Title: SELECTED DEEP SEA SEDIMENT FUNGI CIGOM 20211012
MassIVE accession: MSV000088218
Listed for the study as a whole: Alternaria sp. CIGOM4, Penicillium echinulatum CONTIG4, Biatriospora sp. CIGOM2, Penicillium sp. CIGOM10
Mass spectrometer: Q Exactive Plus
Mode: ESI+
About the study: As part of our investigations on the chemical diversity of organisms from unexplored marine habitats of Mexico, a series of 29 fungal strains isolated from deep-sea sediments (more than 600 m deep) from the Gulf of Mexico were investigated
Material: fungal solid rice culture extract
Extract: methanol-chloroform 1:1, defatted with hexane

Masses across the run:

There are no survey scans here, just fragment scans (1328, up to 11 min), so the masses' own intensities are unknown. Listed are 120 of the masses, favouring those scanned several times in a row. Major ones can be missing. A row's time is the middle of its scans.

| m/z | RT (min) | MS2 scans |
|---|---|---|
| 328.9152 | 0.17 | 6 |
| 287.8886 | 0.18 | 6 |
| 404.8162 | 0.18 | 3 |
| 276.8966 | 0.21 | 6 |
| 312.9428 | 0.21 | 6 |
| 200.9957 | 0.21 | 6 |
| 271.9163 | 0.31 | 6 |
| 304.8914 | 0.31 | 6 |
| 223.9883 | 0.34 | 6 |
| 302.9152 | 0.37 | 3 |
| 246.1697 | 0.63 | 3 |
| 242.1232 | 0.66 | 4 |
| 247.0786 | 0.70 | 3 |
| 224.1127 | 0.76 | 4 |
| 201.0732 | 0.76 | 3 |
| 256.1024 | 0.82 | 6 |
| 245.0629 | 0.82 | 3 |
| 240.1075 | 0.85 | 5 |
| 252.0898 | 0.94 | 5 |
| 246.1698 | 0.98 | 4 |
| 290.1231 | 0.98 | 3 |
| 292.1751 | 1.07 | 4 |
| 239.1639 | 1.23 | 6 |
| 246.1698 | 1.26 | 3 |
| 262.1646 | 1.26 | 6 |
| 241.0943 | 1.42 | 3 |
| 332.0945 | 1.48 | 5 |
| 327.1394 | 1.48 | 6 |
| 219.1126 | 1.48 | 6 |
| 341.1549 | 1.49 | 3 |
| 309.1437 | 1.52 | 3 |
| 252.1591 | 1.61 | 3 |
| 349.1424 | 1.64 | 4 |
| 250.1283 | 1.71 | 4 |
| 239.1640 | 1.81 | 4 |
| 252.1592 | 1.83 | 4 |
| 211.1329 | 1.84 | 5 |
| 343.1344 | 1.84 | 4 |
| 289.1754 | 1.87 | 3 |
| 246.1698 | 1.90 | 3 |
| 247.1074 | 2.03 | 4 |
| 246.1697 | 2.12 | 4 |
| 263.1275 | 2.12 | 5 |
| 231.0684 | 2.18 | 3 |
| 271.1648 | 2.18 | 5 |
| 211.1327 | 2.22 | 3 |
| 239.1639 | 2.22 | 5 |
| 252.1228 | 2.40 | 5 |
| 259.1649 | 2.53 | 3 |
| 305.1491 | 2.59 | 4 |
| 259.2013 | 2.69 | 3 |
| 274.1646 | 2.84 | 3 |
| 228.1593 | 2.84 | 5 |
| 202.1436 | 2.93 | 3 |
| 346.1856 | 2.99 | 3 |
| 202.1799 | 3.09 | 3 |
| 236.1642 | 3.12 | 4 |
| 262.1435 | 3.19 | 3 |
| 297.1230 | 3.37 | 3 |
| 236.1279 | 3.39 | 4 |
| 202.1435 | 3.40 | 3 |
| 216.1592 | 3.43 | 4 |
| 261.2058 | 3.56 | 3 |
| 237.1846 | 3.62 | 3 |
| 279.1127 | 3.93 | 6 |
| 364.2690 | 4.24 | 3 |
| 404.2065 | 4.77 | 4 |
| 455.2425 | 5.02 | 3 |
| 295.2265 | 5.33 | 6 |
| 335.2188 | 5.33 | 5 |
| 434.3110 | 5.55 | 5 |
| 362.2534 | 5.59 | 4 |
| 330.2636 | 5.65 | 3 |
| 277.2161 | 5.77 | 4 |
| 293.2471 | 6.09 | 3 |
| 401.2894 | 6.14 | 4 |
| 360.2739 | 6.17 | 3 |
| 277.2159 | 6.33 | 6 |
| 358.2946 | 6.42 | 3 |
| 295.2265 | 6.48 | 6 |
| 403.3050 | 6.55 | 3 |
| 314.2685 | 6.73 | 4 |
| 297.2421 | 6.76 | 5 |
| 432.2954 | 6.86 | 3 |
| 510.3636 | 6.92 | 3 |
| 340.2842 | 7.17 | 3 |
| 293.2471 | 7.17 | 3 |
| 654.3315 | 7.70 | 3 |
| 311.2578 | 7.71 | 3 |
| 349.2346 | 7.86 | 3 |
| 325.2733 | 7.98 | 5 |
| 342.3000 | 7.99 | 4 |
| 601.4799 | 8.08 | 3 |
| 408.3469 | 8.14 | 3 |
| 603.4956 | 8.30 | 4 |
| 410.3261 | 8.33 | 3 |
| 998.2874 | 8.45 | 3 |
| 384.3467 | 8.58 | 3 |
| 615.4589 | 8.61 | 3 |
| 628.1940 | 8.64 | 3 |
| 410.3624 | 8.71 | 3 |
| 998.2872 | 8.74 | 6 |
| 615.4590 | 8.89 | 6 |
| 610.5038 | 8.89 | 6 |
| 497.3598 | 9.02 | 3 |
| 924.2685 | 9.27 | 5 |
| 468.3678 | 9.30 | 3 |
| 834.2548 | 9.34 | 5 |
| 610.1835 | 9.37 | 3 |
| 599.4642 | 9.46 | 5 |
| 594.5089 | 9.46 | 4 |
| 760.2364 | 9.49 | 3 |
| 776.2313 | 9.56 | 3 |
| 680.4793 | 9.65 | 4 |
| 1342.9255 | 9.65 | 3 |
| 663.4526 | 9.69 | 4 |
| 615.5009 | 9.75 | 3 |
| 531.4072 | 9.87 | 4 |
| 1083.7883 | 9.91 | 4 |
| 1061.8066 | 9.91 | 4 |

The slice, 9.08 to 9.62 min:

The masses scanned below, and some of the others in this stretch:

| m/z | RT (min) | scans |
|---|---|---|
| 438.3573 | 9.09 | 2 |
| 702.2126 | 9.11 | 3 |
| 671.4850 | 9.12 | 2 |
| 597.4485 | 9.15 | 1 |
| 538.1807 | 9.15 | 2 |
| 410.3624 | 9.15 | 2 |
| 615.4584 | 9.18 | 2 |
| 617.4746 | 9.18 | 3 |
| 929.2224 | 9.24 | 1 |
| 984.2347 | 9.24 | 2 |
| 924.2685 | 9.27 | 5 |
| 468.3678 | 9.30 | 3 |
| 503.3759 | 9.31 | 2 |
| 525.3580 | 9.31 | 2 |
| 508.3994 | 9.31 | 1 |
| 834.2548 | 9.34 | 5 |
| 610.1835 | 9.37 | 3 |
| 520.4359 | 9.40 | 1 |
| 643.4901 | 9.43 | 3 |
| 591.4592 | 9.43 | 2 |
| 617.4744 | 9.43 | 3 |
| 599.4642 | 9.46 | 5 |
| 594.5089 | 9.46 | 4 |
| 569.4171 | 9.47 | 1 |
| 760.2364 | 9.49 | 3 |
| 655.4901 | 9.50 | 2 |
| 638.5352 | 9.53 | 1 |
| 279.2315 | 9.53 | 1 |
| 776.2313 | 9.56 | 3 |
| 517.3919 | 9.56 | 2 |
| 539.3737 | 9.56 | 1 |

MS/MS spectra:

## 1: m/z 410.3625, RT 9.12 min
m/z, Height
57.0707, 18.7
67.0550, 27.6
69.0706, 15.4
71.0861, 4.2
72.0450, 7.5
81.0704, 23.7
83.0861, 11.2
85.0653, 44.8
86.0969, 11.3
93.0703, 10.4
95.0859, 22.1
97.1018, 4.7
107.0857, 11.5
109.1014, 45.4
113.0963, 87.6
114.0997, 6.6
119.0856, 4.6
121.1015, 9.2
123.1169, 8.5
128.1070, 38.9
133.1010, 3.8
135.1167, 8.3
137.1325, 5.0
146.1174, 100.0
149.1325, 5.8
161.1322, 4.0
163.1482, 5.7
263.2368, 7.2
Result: The ion is C25H48NO3+. Confidence 0.99.
Assigned peaks:
- m/z 263.2368 C18H31O+
- m/z 163.1482 C12H19+
- m/z 149.1325 C11H17+
- m/z 146.1174 C7H16NO2+
- m/z 137.1325 C10H17+
- m/z 128.1070 C7H14NO+
- m/z 123.1169 C9H15+
- m/z 119.0856 C9H11+
- m/z 113.0963 C7H13O+
- m/z 109.1014 C8H13+
- m/z 107.0857 C8H11+
- m/z 97.1018 C7H13+
- m/z 95.0859 C7H11+
- m/z 93.0703 C7H9+
- m/z 86.0969 C5H12N+
- m/z 85.0653 C5H9O+
- m/z 83.0861 C6H11+
- m/z 81.0704 C6H9+
- m/z 72.0450 C3H6NO+
- m/z 71.0861 C5H11+
- m/z 69.0706 C5H9+
- m/z 67.0550 C5H7+
- m/z 57.0707 C4H9+

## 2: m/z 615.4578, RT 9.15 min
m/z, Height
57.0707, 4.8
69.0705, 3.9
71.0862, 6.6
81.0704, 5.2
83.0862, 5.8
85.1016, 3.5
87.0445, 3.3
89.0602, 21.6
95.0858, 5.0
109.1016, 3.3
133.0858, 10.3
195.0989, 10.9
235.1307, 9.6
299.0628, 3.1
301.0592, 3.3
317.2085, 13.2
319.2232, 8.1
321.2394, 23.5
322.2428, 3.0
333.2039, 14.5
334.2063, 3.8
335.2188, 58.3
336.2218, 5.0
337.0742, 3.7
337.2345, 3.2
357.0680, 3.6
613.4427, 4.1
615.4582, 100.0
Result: Tentatively the lipid FA 36:4;O4 (C36H64O6, [M+Na]+). Confidence 0.73.
Assigned peaks:
- m/z 615.4582 C36H64NaO6+ precursor
- m/z 337.2345 C18H34NaO4+
- m/z 335.2188 C18H32NaO4+
- m/z 333.2039 C18H30NaO4+
- m/z 317.2085 C18H30NaO3+
- m/z 235.1307 C12H20NaO3+
- m/z 195.0989 C9H16NaO3+
- m/z 109.1016 C8H13+
- m/z 95.0858 C7H11+
- m/z 87.0445 C4H7O2+
- m/z 85.1016 C6H13+
- m/z 83.0862 C6H11+
- m/z 81.0704 C6H9+
- m/z 71.0862 C5H11+
- m/z 69.0705 C5H9+
- m/z 57.0707 C4H9+

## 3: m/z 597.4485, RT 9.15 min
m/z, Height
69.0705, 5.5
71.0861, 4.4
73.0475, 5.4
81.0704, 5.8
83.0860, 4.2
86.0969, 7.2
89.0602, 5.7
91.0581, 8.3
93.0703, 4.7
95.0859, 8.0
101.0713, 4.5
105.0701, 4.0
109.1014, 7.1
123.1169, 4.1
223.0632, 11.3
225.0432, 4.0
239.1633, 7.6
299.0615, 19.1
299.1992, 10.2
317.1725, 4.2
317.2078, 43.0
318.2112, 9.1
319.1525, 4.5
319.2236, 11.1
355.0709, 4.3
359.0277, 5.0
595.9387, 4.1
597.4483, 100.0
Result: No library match. Formula: undetermined. Small ions: 123.1169 C9H15+, 109.1014 C8H13+, 105.0701 C8H9+, 101.0713 C4H9N2O+, 95.0859 C7H11+, 93.0703 C7H9+, 89.0602 C4H9O2+, 86.0969 C5H12N+, 83.0860 C6H11+, 81.0704 C6H9+.

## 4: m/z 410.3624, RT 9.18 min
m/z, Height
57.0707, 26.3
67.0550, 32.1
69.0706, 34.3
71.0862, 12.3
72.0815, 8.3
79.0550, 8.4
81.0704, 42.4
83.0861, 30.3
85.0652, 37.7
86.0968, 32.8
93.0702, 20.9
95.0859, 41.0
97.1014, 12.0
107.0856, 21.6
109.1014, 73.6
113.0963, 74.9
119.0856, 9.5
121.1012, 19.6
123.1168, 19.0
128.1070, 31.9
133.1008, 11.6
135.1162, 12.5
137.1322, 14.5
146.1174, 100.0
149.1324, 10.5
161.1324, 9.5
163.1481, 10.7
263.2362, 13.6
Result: The ion is C25H48NO3+. Confidence 0.99.
Assigned peaks:
- m/z 163.1481 C12H19+
- m/z 161.1324 C12H17+
- m/z 149.1324 C11H17+
- m/z 146.1174 C7H16NO2+
- m/z 137.1322 C10H17+
- m/z 133.1008 C10H13+
- m/z 128.1070 C7H14NO+
- m/z 123.1168 C9H15+
- m/z 119.0856 C9H11+
- m/z 113.0963 C7H13O+
- m/z 109.1014 C8H13+
- m/z 107.0856 C8H11+
- m/z 97.1014 C7H13+
- m/z 95.0859 C7H11+
- m/z 93.0702 C7H9+
- m/z 86.0968 C5H12N+
- m/z 85.0652 C5H9O+
- m/z 83.0861 C6H11+
- m/z 81.0704 C6H9+
- m/z 79.0550 C6H7+
- m/z 72.0815 C4H10N+
- m/z 71.0862 C5H11+
- m/z 69.0706 C5H9+
- m/z 67.0550 C5H7+
- m/z 57.0707 C4H9+

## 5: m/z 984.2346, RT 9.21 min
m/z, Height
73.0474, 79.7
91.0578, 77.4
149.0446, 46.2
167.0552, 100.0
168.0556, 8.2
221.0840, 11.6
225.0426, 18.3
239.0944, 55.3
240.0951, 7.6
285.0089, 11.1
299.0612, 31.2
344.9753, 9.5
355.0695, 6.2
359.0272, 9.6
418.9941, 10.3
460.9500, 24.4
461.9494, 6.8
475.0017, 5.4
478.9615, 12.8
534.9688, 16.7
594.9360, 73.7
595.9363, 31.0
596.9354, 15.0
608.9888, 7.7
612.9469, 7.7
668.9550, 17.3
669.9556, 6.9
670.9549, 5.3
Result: Reads as siloxane background ion. Confidence 0.95.

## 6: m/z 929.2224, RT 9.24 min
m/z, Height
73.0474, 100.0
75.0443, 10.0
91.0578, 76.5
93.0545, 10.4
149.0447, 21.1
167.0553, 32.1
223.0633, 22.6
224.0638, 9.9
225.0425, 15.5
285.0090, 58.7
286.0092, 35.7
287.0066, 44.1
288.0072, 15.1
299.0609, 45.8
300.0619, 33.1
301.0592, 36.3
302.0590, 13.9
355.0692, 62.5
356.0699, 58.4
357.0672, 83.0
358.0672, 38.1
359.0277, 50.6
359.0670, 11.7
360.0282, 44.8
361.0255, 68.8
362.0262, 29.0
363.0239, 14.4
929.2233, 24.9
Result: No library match. Formula: undetermined. Small ions: 149.0447 C5H9O5+, 93.0545 C3H9O3+, 75.0443 C3H7O2+.

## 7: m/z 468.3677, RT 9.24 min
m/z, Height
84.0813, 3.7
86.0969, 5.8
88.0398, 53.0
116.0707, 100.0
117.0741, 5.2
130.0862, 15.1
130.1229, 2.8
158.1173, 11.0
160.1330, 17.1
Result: Ion formula probably C27H50NO5+. Confidence 0.62.
Assigned peaks:
- m/z 160.1330 C8H18NO2+
- m/z 158.1173 C8H16NO2+
- m/z 130.0862 C6H12NO2+
- m/z 116.0707 C5H10NO2+
- m/z 88.0398 C3H6NO2+
- m/z 86.0969 C5H12N+

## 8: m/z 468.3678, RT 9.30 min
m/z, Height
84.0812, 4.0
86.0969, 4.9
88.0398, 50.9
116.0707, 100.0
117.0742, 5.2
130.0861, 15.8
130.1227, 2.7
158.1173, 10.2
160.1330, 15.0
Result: Ion formula probably C27H50NO5+. Confidence 0.62.
Assigned peaks:
- m/z 160.1330 C8H18NO2+
- m/z 158.1173 C8H16NO2+
- m/z 130.0861 C6H12NO2+
- m/z 116.0707 C5H10NO2+
- m/z 88.0398 C3H6NO2+
- m/z 86.0969 C5H12N+

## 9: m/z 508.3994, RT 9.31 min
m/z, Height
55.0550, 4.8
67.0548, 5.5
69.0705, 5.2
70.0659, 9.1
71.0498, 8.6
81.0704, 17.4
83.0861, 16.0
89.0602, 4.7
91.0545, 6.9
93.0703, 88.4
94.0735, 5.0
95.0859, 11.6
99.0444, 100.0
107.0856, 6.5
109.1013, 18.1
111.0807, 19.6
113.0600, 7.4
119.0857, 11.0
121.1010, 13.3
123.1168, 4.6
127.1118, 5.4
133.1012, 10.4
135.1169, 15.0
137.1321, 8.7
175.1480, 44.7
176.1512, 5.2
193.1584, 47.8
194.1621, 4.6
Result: Ion formula probably C30H54NO5+. Confidence 0.84.
Assigned peaks:
- m/z 193.1584 C13H21O+
- m/z 175.1480 C13H19+
- m/z 137.1321 C10H17+
- m/z 133.1012 C10H13+
- m/z 127.1118 C8H15O+
- m/z 123.1168 C9H15+
- m/z 119.0857 C9H11+
- m/z 113.0600 C6H9O2+
- m/z 111.0807 C7H11O+
- m/z 109.1013 C8H13+
- m/z 107.0856 C8H11+
- m/z 99.0444 C5H7O2+
- m/z 95.0859 C7H11+
- m/z 93.0703 C7H9+
- m/z 91.0545 C7H7+
- m/z 83.0861 C6H11+
- m/z 81.0704 C6H9+
- m/z 71.0498 C4H7O+
- m/z 70.0659 C4H8N+
- m/z 69.0705 C5H9+
- m/z 67.0548 C5H7+
- m/z 55.0550 C4H7+

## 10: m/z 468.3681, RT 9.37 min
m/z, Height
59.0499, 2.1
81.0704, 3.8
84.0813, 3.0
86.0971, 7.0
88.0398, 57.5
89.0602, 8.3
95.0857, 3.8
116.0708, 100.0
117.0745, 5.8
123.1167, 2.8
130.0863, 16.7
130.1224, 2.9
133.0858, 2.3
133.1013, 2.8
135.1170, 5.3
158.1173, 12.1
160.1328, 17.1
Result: Ion formula probably C27H50NO5+. Confidence 0.62.
Assigned peaks:
- m/z 160.1328 C8H18NO2+
- m/z 158.1173 C8H16NO2+
- m/z 130.0863 C6H12NO2+
- m/z 116.0708 C5H10NO2+
- m/z 88.0398 C3H6NO2+
- m/z 86.0971 C5H12N+

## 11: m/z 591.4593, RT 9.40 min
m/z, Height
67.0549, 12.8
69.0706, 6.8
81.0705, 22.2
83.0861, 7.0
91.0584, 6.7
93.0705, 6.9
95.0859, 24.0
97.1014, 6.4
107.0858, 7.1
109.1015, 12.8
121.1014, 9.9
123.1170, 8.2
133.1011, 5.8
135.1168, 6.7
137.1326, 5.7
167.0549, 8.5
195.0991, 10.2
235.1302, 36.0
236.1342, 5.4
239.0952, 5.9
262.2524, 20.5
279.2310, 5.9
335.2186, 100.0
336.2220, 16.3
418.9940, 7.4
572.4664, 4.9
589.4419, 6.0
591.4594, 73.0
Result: Ion formula probably C34H64NaO6+.

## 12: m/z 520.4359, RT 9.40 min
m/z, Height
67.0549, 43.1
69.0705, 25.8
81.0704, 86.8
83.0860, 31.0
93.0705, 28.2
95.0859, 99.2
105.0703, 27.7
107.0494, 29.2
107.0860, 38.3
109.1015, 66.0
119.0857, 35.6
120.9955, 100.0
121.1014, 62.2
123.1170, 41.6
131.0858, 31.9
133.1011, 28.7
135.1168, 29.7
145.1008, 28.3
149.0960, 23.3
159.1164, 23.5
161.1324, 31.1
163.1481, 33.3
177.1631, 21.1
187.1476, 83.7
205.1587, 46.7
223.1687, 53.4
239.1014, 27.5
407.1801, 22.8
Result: Ion formula probably C32H58NO4+. Confidence 0.53.
Assigned peaks:
- m/z 223.1687 C14H23O2+
- m/z 205.1587 C14H21O+
- m/z 187.1476 C14H19+
- m/z 177.1631 C13H21+
- m/z 163.1481 C12H19+
- m/z 161.1324 C12H17+
- m/z 159.1164 C12H15+
- m/z 149.0960 C10H13O+
- m/z 145.1008 C11H13+
- m/z 133.1011 C10H13+
- m/z 131.0858 C10H11+
- m/z 123.1170 C9H15+
- m/z 119.0857 C9H11+
- m/z 109.1015 C8H13+
- m/z 107.0860 C8H11+
- m/z 107.0494 C7H7O+
- m/z 105.0703 C8H9+
- m/z 95.0859 C7H11+
- m/z 93.0705 C7H9+
- m/z 83.0860 C6H11+
- m/z 81.0704 C6H9+
- m/z 69.0705 C5H9+
- m/z 67.0549 C5H7+

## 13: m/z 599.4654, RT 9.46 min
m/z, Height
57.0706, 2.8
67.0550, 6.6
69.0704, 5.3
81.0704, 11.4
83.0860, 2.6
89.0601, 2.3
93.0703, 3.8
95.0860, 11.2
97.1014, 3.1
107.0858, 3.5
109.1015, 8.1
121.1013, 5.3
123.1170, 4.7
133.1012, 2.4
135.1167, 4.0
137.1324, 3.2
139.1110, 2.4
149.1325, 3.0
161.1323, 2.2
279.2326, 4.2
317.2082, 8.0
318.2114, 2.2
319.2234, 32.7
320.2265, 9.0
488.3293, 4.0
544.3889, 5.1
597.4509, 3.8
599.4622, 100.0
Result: Ion formula probably C36H64NaO5+. Another ion of the same compound would help confirm this. Confidence 0.57.
Assigned peaks:
- m/z 599.4622 C36H64NaO5+ precursor
- m/z 317.2082 C18H30NaO3+
- m/z 279.2326 C18H31O2+
- m/z 161.1323 C12H17+
- m/z 149.1325 C11H17+
- m/z 139.1110 C9H15O+
- m/z 137.1324 C10H17+
- m/z 133.1012 C10H13+
- m/z 123.1170 C9H15+
- m/z 109.1015 C8H13+
- m/z 107.0858 C8H11+
- m/z 97.1014 C7H13+
- m/z 95.0860 C7H11+
- m/z 93.0703 C7H9+
- m/z 83.0860 C6H11+
- m/z 81.0704 C6H9+
- m/z 69.0704 C5H9+
- m/z 67.0550 C5H7+
- m/z 57.0706 C4H9+

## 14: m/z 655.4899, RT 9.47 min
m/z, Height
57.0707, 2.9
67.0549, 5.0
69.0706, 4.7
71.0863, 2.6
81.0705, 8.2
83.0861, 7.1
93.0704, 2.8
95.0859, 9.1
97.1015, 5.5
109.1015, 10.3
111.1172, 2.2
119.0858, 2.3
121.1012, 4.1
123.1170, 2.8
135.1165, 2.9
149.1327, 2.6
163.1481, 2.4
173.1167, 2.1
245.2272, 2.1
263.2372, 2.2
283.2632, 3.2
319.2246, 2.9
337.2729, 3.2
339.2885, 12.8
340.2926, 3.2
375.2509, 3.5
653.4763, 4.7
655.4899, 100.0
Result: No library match. Formula: undetermined. Small ions: 163.1481 C12H19+, 149.1327 C11H17+, 123.1170 C9H15+, 119.0858 C9H11+, 111.1172 C8H15+, 109.1015 C8H13+, 97.1015 C7H13+, 95.0859 C7H11+, 93.0704 C7H9+, 83.0861 C6H11+, 81.0705 C6H9+.

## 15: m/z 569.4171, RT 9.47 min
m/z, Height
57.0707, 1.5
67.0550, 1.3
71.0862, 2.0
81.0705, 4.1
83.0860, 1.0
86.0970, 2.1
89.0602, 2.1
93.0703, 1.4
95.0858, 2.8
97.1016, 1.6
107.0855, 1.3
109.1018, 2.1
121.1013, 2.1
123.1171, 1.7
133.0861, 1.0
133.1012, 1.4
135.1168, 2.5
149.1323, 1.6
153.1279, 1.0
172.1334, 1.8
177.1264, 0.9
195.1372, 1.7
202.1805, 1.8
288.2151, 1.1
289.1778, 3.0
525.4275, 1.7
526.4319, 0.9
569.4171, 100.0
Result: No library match. Formula: undetermined. Precursor loses CO2 to 525.4275. Small ions: 172.1334 C9H18NO2+, 153.1279 C10H17O+, 149.1323 C11H17+, 133.1012 C10H13+, 133.0861 C6H13O3+, 123.1171 C9H15+, 107.0855 C8H11+, 97.1016 C7H13+, 95.0858 C7H11+, 93.0703 C7H9+, 89.0602 C4H9O2+, 86.0970 C5H12N+, 83.0860 C6H11+, 81.0705 C6H9+.

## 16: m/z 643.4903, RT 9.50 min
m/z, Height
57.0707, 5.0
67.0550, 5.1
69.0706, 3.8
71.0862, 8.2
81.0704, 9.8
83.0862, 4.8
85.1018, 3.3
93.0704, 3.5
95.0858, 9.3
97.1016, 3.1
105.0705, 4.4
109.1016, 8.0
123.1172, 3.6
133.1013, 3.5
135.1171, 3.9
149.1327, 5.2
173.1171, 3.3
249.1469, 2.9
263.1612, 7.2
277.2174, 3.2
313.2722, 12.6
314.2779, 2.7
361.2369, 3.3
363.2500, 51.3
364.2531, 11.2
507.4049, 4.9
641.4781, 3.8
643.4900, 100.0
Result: Ion formula probably C38H68NaO6+.

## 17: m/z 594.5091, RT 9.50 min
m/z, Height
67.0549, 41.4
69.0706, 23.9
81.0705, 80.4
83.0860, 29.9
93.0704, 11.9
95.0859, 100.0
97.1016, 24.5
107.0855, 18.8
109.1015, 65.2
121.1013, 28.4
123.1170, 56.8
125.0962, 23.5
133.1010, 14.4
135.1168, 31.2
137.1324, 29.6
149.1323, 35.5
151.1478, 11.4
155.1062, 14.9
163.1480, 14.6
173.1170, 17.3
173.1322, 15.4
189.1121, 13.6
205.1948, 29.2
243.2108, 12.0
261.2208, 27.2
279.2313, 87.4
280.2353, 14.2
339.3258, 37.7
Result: Likely formula C36H64O5 ([M+NH4]+, ion C36H68NO5+). Confidence 0.94. Likely class: Fatty Acyls.
Assigned peaks:
- m/z 339.3258 C22H43O2+
- m/z 279.2313 C18H31O2+
- m/z 261.2208 C18H29O+
- m/z 243.2108 C18H27+
- m/z 205.1948 C15H25+
- m/z 189.1121 C9H17O4+
- m/z 173.1322 C13H17+
- m/z 173.1170 C9H17O3+
- m/z 163.1480 C12H19+
- m/z 155.1062 C9H15O2+
- m/z 151.1478 C11H19+
- m/z 149.1323 C11H17+
- m/z 137.1324 C10H17+
- m/z 133.1010 C10H13+
- m/z 125.0962 C8H13O+
- m/z 123.1170 C9H15+
- m/z 109.1015 C8H13+
- m/z 107.0855 C8H11+
- m/z 97.1016 C7H13+
- m/z 95.0859 C7H11+
- m/z 93.0704 C7H9+
- m/z 83.0860 C6H11+
- m/z 81.0705 C6H9+
- m/z 69.0706 C5H9+
- m/z 67.0549 C5H7+

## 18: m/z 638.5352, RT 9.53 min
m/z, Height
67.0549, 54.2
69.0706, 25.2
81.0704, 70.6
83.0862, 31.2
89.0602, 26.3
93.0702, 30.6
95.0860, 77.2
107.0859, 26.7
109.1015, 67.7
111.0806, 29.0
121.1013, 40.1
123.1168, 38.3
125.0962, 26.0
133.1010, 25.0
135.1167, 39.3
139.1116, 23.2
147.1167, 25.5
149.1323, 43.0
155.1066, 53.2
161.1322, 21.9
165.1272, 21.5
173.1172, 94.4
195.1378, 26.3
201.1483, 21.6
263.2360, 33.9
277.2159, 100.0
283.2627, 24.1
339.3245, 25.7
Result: Ion formula probably C38H72NO6+. Confidence 0.53.
Assigned peaks:
- m/z 283.2627 C18H35O2+
- m/z 277.2159 C18H29O2+
- m/z 201.1483 C11H21O3+
- m/z 195.1378 C12H19O2+
- m/z 173.1172 C9H17O3+
- m/z 165.1272 C11H17O+
- m/z 161.1322 C12H17+
- m/z 155.1066 C9H15O2+
- m/z 149.1323 C11H17+
- m/z 147.1167 C11H15+
- m/z 139.1116 C9H15O+
- m/z 133.1010 C10H13+
- m/z 125.0962 C8H13O+
- m/z 123.1168 C9H15+
- m/z 111.0806 C7H11O+
- m/z 109.1015 C8H13+
- m/z 107.0859 C8H11+
- m/z 95.0860 C7H11+
- m/z 93.0702 C7H9+
- m/z 83.0862 C6H11+
- m/z 81.0704 C6H9+
- m/z 69.0706 C5H9+
- m/z 67.0549 C5H7+

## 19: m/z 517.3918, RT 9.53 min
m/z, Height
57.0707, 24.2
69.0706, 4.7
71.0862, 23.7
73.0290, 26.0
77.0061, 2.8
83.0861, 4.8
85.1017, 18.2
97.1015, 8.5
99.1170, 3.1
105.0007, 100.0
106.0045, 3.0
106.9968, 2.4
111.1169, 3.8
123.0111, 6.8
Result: The ion is C29H57O5S+. Confidence 0.96.
Assigned peaks:
- m/z 123.0111 C3H7O3S+
- m/z 105.0007 C3H5O2S+
- m/z 97.1015 C7H13+
- m/z 85.1017 C6H13+
- m/z 83.0861 C6H11+
- m/z 73.0290 C3H5O2+
- m/z 71.0862 C5H11+
- m/z 69.0706 C5H9+
- m/z 57.0707 C4H9+

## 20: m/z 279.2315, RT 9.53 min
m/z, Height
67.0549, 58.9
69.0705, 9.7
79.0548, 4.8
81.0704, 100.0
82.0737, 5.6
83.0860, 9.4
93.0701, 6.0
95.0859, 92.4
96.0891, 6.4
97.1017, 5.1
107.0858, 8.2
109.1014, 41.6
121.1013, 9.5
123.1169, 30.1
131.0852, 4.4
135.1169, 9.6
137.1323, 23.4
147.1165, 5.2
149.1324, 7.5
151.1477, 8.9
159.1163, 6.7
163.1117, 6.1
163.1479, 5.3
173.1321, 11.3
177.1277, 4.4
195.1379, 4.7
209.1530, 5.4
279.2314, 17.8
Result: The ion is C18H31O2+. Confidence 1.00. Likely class: Fatty Acyls. Possibly formed in the source.
Assigned peaks:
- m/z 279.2314 C18H31O2+ precursor
- m/z 209.1530 C13H21O2+ (C5H10 lost)
- m/z 195.1379 C12H19O2+ (C6H12 lost)
- m/z 177.1277 C12H17O+
- m/z 163.1479 C12H19+
- m/z 163.1117 C11H15O+
- m/z 151.1477 C11H19+
- m/z 149.1324 C11H17+
- m/z 147.1165 C11H15+
- m/z 137.1323 C10H17+
- m/z 131.0852 C10H11+
- m/z 123.1169 C9H15+
- m/z 109.1014 C8H13+
- m/z 107.0858 C8H11+
- m/z 97.1017 C7H13+
- m/z 95.0859 C7H11+
- m/z 93.0701 C7H9+
- m/z 83.0860 C6H11+
- m/z 81.0704 C6H9+
- m/z 79.0548 C6H7+
- m/z 69.0705 C5H9+
- m/z 67.0549 C5H7+

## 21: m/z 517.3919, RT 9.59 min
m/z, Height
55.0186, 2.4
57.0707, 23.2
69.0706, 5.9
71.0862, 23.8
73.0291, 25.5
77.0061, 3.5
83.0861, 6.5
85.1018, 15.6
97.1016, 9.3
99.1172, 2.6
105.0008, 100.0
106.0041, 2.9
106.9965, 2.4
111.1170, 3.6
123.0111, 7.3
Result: The ion is C29H57O5S+. Confidence 0.96. Likely class: Carboxylic acids and derivatives.
Assigned peaks:
- m/z 123.0111 C3H7O3S+
- m/z 105.0008 C3H5O2S+
- m/z 97.1016 C7H13+
- m/z 85.1018 C6H13+
- m/z 83.0861 C6H11+
- m/z 73.0291 C3H5O2+
- m/z 71.0862 C5H11+
- m/z 69.0706 C5H9+
- m/z 57.0707 C4H9+

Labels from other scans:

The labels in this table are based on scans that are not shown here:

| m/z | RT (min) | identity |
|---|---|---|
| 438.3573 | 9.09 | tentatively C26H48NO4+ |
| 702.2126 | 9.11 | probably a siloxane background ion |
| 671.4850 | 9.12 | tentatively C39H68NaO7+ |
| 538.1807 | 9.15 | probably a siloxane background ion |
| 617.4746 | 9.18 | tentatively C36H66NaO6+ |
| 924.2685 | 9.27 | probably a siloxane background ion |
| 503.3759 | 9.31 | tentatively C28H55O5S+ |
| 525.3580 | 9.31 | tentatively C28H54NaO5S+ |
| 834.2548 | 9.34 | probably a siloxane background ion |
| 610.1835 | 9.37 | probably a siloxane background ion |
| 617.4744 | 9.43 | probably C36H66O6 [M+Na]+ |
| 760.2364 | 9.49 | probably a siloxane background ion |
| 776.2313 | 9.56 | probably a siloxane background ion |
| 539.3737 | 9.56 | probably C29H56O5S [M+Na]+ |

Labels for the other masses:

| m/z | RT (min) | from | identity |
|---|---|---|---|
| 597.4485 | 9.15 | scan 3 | unassigned |
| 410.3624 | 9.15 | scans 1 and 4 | C25H48NO3+ |
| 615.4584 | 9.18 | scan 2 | tentatively FA 36:4;O4, C36H64O6 [M+Na]+ |
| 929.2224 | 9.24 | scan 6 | unassigned |
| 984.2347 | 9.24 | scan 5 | probably a siloxane background ion |
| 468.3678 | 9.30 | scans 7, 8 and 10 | tentatively C27H50NO5+ |
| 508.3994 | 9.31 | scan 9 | tentatively C30H54NO5+ |
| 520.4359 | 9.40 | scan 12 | tentatively C32H58NO4+ |
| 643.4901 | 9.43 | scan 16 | tentatively C38H68NaO6+ |
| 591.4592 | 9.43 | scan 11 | tentatively C34H64NaO6+ |
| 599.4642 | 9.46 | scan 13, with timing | probably [M+Na]+ of the molecule that gives 594.5089 (C36H64O5) |
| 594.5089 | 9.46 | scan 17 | probably C36H64O5 [M+NH4]+ |
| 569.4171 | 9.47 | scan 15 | unassigned |
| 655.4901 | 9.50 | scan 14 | unassigned |
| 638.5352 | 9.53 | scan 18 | tentatively C38H72NO6+ |
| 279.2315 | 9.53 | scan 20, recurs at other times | C18H31O2+ (perhaps background, or a peak's tail) |
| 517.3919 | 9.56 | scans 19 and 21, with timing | probably [M+H]+ of the molecule that gives 539.3737 (C29H56O5S) |

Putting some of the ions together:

- At 9.46 min, 2 masses probably come from one molecule, C36H64O5: 594.5089 [M+NH4]+ and 599.4642 [M+Na]+.
- At 9.56 min, 2 masses probably come from one molecule, C29H56O5S: 539.3737 [M+Na]+ and 517.3919 [M+H]+.